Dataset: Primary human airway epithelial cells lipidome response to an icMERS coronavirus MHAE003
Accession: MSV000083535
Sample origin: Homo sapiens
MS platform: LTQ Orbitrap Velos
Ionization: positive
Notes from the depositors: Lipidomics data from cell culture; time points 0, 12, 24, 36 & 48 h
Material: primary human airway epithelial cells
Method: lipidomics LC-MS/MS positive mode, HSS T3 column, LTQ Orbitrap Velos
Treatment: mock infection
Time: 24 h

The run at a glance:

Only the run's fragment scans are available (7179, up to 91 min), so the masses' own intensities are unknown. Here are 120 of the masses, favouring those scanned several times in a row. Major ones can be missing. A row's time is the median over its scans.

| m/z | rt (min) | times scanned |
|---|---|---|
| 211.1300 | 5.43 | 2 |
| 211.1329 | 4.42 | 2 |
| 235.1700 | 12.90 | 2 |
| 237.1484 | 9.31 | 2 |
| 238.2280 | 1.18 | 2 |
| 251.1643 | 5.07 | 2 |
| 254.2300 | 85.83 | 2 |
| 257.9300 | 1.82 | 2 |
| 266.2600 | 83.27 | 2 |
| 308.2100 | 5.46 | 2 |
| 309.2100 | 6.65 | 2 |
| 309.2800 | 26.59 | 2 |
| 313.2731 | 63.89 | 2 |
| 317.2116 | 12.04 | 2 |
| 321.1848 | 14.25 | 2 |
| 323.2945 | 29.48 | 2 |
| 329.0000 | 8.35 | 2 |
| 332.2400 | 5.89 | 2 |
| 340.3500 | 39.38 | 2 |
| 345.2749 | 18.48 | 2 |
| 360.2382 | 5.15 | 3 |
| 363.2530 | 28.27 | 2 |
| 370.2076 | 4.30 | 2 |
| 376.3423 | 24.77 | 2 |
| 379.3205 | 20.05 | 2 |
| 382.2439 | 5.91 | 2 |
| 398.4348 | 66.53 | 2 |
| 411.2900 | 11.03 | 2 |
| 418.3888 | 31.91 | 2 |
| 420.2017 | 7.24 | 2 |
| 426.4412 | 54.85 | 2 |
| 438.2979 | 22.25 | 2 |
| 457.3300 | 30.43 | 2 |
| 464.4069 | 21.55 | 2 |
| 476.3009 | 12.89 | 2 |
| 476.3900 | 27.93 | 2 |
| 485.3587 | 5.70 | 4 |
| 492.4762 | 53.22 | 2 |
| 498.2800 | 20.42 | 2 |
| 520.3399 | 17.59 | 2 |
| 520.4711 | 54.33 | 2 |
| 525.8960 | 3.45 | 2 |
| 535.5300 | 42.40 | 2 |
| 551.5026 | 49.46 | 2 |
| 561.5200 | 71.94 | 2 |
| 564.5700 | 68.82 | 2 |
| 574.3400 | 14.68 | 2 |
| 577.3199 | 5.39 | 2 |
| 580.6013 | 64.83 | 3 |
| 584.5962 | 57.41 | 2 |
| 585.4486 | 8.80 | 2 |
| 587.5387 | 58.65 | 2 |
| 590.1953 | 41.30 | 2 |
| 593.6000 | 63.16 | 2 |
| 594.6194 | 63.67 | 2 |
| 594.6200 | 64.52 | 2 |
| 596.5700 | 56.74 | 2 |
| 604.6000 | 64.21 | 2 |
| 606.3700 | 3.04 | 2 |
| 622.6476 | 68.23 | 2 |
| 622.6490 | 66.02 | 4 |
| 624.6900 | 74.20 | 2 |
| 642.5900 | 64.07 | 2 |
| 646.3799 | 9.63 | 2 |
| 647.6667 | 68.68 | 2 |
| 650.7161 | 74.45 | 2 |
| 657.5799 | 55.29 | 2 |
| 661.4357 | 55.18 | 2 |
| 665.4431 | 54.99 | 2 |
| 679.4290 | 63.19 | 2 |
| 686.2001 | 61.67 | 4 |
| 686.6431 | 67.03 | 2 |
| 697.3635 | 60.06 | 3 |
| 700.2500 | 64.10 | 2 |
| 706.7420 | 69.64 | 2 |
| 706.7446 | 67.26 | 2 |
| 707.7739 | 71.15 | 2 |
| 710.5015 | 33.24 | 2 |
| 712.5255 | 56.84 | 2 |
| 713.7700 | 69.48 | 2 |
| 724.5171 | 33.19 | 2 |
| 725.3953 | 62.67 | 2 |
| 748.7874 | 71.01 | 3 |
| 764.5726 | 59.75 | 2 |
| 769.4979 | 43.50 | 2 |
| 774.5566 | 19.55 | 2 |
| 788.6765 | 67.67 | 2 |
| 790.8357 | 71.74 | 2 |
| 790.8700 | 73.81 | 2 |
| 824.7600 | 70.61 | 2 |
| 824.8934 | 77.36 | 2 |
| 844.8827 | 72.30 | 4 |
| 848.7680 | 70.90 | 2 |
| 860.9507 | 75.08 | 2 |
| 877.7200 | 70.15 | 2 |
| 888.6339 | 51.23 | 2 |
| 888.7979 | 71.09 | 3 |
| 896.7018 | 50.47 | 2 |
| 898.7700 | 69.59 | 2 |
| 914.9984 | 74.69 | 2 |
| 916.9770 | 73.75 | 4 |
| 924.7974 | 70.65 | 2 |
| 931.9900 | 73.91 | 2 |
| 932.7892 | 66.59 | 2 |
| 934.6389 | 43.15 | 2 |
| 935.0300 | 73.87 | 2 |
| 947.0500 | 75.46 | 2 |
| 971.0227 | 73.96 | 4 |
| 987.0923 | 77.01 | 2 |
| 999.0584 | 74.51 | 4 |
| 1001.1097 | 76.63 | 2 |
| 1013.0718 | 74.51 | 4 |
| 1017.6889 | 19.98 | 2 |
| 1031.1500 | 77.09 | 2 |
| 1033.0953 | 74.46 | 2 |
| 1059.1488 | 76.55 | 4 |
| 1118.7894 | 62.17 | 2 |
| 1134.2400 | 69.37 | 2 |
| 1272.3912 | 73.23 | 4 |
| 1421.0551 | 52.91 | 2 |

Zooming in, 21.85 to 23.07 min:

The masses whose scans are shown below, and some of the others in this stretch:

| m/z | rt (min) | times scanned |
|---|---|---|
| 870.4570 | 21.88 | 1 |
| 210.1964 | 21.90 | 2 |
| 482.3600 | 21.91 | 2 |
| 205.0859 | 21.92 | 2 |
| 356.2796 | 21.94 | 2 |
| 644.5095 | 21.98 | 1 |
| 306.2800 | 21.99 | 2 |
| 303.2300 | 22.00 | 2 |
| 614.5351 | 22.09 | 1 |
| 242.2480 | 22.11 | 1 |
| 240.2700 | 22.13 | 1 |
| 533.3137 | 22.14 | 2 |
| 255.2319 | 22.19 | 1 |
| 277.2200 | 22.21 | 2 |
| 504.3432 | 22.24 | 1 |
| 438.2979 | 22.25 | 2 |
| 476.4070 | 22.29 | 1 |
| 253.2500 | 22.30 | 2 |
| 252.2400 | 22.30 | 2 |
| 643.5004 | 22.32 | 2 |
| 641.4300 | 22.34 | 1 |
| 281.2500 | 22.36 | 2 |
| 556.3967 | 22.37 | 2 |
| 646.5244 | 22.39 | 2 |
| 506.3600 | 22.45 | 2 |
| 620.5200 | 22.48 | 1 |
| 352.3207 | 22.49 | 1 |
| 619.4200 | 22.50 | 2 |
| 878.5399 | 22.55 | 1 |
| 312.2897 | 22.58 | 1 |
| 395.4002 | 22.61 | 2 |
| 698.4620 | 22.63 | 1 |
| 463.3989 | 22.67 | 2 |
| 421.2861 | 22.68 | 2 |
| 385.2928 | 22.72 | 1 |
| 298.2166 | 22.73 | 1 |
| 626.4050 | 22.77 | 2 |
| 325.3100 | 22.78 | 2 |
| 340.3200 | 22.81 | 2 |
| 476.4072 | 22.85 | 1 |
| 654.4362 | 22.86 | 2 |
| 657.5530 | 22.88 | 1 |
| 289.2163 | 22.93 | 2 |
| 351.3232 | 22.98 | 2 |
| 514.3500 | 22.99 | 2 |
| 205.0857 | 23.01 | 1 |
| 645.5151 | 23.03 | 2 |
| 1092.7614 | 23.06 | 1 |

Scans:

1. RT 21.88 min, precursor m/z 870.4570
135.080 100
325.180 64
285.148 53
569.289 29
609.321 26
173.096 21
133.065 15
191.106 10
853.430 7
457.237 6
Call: Likely formula C54H60O9 ([M+NH4]+, ion C54H64NO9+).
Assigned peaks: 133.065: C9H9O+; 135.080: C9H11O+; 173.096: C12H13O+; 191.106: C12H15O2+; 285.148: C18H21O3+; 325.180: C21H25O3+; 457.237: C30H33O4+; 569.289: C36H41O6+; 609.321: C39H45O6+; 853.430: C54H61O9+ loss of NH3
Ranked candidates for C54H60O9 [M+NH4]+: CC1(C)c2ccc(cc2)OCC(O)COc2ccc(cc2)C(C)(C)c2ccc(cc2)OCC(O)COc2ccc(cc2)C(C)(C)c2ccc(cc2)OCC(O)COc2ccc1cc2 0.16; CC(C)(c1ccc(O)cc1)c1ccc(OCC(O)COc2ccc(C(C)(C)c3ccc(OCC(O)COc4ccc(C(C)(C)c5ccc(OCC6CO6)cc5)cc4)cc3)cc2)cc1 (in silico) 0.06; C=C(C)c1ccccc1OCC(O)COc1ccc(C(C)(C)c2ccc(OCC(O)COc3ccc(C(C)(C)c4ccc(OCC(O)COc5ccccc5)cc4)cc3)cc2)cc1 (in silico) 0.03; not listed 0.75

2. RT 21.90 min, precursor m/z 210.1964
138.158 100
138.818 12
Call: Ion formula C12H24N3+; adduct and structure open. This scan alone may not settle the call. Much of the strong signal is not assigned to this ion.

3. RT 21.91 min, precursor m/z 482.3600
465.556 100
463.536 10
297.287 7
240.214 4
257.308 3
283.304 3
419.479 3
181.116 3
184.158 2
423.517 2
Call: Ion formula C24H53NO6P+; adduct and structure open. This scan alone may not settle the call.

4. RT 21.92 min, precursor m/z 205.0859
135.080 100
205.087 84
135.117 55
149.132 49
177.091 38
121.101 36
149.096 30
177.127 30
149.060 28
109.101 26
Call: Ion formula C12H13O3+; adduct and structure open.

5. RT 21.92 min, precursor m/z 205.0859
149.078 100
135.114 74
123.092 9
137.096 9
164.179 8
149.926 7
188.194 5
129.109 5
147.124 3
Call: Ion formula C12H13O3+; adduct and structure open. This scan alone may not settle the call. Much of the strong signal is not assigned to this ion.

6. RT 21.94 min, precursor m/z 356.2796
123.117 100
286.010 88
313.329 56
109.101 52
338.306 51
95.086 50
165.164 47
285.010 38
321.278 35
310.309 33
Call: Ion formula probably C20H38NO4+. This scan alone may not settle the call.
Assigned peaks: 95.086: C7H11+; 109.101: C8H13+; 123.117: C9H15+; 165.164: C12H21+

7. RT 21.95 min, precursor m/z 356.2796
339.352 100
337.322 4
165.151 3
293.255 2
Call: Ion formula probably C20H38NO4+. This scan alone may not settle the call. Much of the strong signal is not assigned to this ion.

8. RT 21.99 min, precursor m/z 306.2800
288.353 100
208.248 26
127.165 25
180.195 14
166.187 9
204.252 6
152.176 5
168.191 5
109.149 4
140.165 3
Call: Ion formula C20H36NO+; adduct and structure open. This scan alone may not settle the call. Much of the strong signal is not assigned to this ion.

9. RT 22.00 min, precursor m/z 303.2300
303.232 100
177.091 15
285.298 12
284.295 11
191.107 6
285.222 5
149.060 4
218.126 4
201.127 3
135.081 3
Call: Ion formula probably C20H31O2+.
Assigned peaks: 135.081: C9H11O+; 149.060: C9H9O2+; 177.091: C11H13O2+; 191.107: C12H15O2+; 201.127: C14H17O+; 285.222: C20H29O+ loss of H2O; 303.232: C20H31O2+ (precursor)

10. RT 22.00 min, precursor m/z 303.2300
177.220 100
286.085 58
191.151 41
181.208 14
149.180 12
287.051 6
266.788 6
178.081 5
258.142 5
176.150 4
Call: Ion formula probably C20H31O2+. This scan alone may not settle the call. Much of the strong signal is not assigned to this ion.

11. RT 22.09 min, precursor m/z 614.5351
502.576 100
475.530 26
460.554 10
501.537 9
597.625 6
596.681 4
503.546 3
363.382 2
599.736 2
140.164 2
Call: Reads as inorganic or metal-containing ion. This scan alone may not settle the call.

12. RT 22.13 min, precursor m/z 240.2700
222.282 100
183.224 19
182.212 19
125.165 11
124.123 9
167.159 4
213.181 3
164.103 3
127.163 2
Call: Ion formula probably C16H34N+. This scan alone may not settle the call. Much of the strong signal is not assigned to this ion.

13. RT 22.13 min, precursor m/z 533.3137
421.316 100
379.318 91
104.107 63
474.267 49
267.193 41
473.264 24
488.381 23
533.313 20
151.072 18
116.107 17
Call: Fragments with one fitting formula: 104.107 C5H14NO+. Commonly read as 104.107 (choline), though other structures fit.

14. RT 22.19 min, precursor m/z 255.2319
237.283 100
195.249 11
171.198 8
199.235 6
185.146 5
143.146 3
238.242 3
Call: Ion formula probably C16H31O2+. This scan alone may not settle the call. Much of the strong signal is not assigned to this ion.

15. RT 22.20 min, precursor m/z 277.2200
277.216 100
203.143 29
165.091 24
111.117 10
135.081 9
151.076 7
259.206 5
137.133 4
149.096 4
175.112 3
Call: Unassigned.

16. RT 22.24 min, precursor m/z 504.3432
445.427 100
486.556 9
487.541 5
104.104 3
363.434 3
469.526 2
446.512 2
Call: Ion formula probably C24H52NNaO6P+. This scan alone may not settle the call. Much of the strong signal is not assigned to this ion.

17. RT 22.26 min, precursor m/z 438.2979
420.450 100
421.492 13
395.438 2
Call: Ion formula C21H45NO6P+; adduct and structure open. This scan alone may not settle the call. Much of the strong signal is not assigned to this ion.

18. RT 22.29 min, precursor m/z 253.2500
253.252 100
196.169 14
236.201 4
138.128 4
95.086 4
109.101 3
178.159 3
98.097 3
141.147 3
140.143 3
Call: No confident match or formula.

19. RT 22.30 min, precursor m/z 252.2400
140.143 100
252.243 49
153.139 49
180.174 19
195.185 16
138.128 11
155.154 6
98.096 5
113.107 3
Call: Likely formula C15H29N3 ([M+H]+, ion C15H30N3+).
Assigned peaks: 98.096: C6H12N+; 138.128: C9H16N+; 140.143: C9H18N+; 153.139: C9H17N2+ loss of C6H13N; 155.154: C9H19N2+ loss of C6H11N; 180.174: C12H22N+ loss of C3H8N2; 195.185: C12H23N2+ loss of C3H7N; 252.243: C15H30N3+ (precursor)

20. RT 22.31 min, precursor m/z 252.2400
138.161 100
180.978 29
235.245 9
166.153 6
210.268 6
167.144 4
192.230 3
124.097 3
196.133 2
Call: Ion formula probably C17H31O+. The selected precursor is its M+1 isotope peak.

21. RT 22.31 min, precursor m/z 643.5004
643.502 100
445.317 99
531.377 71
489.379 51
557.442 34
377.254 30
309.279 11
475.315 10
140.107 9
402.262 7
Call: Reads as inorganic or metal-containing ion. This scan alone may not settle the call.

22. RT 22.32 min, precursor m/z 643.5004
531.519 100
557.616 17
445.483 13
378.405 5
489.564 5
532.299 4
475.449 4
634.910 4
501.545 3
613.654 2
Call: Reads as inorganic or metal-containing ion. This scan alone may not settle the call.

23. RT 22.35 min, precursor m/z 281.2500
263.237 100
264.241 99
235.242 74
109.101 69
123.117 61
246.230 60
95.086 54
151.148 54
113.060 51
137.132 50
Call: Unknown.

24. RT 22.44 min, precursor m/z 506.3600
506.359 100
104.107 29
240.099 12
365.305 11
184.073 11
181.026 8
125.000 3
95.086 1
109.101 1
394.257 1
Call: Likely formula C26H52NO6P ([M+H]+, ion C26H53NO6P+).
Assigned peaks: 104.107: C5H14NO+; 125.000: C2H6O4P+; 181.026: C5H10O5P+; 184.073: C5H15NO4P+; 240.099: C8H19NO5P+; 365.305: C23H41O3+; 506.359: C26H53NO6P+ (precursor)

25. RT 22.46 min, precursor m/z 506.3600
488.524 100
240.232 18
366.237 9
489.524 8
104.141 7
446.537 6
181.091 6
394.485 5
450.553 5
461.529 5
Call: Ion formula probably C26H53NO6P+.

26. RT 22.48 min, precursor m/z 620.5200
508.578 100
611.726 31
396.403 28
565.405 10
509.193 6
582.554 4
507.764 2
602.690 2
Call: Reads as inorganic or metal-containing ion. This scan alone may not settle the call.

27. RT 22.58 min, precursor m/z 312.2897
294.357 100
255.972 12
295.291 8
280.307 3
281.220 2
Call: Ion formula probably C19H38NO2+. Much of the strong signal is not assigned to this ion.

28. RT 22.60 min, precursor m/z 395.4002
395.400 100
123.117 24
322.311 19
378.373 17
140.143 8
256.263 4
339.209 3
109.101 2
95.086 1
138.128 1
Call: Tentatively N-(2,2,6,6-tetramethylpiperidin-4-yl)hexadecanamide, CCCCCCCCCCCCCCCC(=O)NC1CC(C)(C)NC(C)(C)C1 or a related isomer (C25H50N2O, [M+H]+). Likely class: Fatty Acyls.
Assigned peaks: 95.086: C7H11+; 109.101: C8H13+; 123.117: C9H15+; 138.128: C9H16N+; 140.143: C9H18N+; 256.263: C16H34NO+; 322.311: C21H40NO+ loss of C4H11N; 378.373: C25H48NO+ loss of NH3; 395.400: C25H51N2O+ (precursor)

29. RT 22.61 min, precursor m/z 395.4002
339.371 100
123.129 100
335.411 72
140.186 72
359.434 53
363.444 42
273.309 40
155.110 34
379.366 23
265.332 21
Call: Ion formula C25H51N2O+; adduct and structure open. This scan alone may not settle the call. Much of the strong signal is not assigned to this ion.

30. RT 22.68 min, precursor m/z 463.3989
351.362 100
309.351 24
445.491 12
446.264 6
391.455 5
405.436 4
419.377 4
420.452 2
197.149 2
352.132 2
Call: Tentative formulas, best first: C26H55O6+, score 0.14; C27H51N4O2+, score 0.10.

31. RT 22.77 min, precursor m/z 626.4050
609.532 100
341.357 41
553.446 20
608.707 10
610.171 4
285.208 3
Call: Ion formula C37H56NO7+; adduct and structure open. This scan alone may not settle the call. Much of the strong signal is not assigned to this ion.

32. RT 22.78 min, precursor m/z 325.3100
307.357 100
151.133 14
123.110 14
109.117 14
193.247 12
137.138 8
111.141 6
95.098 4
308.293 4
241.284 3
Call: Ion formula C21H41O2+; adduct and structure open. This scan alone may not settle the call. Much of the strong signal is not assigned to this ion.

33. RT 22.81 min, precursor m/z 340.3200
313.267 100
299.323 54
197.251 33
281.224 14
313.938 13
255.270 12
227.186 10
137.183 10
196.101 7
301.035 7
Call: Ion formula probably C21H42NO2+. Much of the strong signal is not assigned to this ion.

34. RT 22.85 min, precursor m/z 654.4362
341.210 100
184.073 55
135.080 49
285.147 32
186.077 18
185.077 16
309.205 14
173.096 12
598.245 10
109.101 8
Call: Fragments with one fitting formula: 109.101 C8H13+. Tentative formulas, best first: C39H60NO7+, score 0.29.

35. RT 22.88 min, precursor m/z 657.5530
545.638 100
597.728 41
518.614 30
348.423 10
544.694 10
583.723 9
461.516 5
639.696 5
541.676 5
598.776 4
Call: Reads as inorganic or metal-containing ion. This scan alone may not settle the call.

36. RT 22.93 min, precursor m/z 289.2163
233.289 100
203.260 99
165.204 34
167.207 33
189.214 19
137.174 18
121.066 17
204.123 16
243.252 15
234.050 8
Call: Ion formula C19H29O2+; adduct and structure open. This scan alone may not settle the call. Much of the strong signal is not assigned to this ion.

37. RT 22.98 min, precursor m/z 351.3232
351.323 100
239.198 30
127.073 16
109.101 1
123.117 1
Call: Likely formula C19H38N6 ([M+H]+, ion C19H39N6+).
Assigned peaks: 239.198: C11H23N6+; 351.323: C19H39N6+ (precursor)
Ranked candidates for C19H38N6 [M+H]+: CC(C)(C)CC(C)(C)Nc1nc(N)nc(NC(C)(C)CC(C)(C)C)n1 (in silico) 0.18; not listed 0.82

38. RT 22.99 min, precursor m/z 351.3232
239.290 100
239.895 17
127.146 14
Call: Ion formula probably C19H39N6+. This scan alone may not settle the call.

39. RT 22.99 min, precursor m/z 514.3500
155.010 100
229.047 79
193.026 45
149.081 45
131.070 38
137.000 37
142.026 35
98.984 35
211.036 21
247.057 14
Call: Ion formula probably C24H53NO8P+.
Assigned peaks: 98.984: H4O4P+; 131.070: C6H11O3+; 137.000: C3H6O4P+; 149.081: C6H13O4+; 155.010: C3H8O5P+; 193.026: C6H10O5P+; 211.036: C6H12O6P+; 229.047: C6H14O7P+; 247.057: C6H16O8P+

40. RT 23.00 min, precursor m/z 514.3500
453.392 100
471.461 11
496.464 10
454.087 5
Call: Ion formula probably C24H53NO8P+. This scan alone may not settle the call. Much of the strong signal is not assigned to this ion.

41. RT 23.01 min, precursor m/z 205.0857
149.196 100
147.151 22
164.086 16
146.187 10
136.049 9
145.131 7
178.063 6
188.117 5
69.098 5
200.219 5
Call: Ion formula C12H13O3+; adduct and structure open. This scan alone may not settle the call. Much of the strong signal is not assigned to this ion.

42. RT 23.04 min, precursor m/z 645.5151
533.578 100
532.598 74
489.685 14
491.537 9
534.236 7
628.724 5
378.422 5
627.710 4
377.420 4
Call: Reads as inorganic or metal-containing ion. This scan alone may not settle the call.

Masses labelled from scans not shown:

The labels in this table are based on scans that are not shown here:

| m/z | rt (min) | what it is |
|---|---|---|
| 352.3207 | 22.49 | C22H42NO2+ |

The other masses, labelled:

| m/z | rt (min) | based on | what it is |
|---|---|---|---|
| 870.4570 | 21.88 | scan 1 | probably C54H60O9 [M+NH4]+ |
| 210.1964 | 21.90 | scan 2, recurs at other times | probably C12H24N3+ (the spectrum may be mixed) (perhaps background, or a peak's tail) |
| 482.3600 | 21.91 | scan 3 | probably C24H53NO6P+ |
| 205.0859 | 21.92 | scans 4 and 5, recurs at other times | probably C12H13O3+ (perhaps background, or a peak's tail) |
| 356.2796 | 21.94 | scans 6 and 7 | tentatively C20H38NO4+ |
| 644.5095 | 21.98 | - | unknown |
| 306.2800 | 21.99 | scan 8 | probably C20H36NO+ (the spectrum may be mixed) |
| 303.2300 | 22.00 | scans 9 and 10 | tentatively C20H31O2+ |
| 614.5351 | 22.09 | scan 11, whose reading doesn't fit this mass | unknown |
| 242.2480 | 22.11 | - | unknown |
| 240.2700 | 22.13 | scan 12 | tentatively C16H34N+ (the spectrum may be mixed) |
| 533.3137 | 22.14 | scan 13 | unknown |
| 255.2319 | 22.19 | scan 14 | tentatively C16H31O2+ (the spectrum may be mixed) |
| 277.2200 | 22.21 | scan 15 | unknown |
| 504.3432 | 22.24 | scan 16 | tentatively C24H52NNaO6P+ (the spectrum may be mixed) |
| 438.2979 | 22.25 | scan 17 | probably C21H45NO6P+ (the spectrum may be mixed) |
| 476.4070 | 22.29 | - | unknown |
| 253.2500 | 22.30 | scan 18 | unknown |
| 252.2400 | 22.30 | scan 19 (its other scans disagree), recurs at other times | probably C15H29N3 [M+H]+ (perhaps background, or a peak's tail) |
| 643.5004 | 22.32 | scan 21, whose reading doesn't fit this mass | unknown |
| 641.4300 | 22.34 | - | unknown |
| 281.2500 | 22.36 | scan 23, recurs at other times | unknown (perhaps background, or a peak's tail) |
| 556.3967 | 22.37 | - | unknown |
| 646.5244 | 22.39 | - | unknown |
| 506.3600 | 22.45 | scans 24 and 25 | probably C26H52NO6P [M+H]+ |
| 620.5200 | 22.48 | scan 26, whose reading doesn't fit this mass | unknown |
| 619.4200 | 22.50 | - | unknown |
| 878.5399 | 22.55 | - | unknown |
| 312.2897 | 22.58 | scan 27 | tentatively C19H38NO2+ (the spectrum may be mixed) |
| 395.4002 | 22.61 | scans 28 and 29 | tentatively N-(2,2,6,6-tetramethylpiperidin-4-yl)hexadecanamide or an isomer, C25H50N2O [M+H]+, usually a lab contaminant |
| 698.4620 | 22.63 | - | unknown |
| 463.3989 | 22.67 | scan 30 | unknown |
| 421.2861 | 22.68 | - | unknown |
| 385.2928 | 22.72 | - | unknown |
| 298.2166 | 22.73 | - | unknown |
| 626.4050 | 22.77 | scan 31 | probably C37H56NO7+ (the spectrum may be mixed) |
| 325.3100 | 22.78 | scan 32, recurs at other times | probably C21H41O2+ (the spectrum may be mixed) (perhaps background, or a peak's tail) |
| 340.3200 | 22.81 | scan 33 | tentatively C21H42NO2+ (the spectrum may be mixed) |
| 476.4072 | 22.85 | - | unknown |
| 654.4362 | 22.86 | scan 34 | unknown |
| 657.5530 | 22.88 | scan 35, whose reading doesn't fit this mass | unknown |
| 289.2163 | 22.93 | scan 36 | probably C19H29O2+ (the spectrum may be mixed) |
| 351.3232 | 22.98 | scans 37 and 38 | probably C19H38N6 [M+H]+ |
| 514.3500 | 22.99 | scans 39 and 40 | tentatively C24H53NO8P+ |
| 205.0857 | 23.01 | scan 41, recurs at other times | probably C12H13O3+ (the spectrum may be mixed) (perhaps background, or a peak's tail) |
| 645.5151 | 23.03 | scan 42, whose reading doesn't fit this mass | unknown |
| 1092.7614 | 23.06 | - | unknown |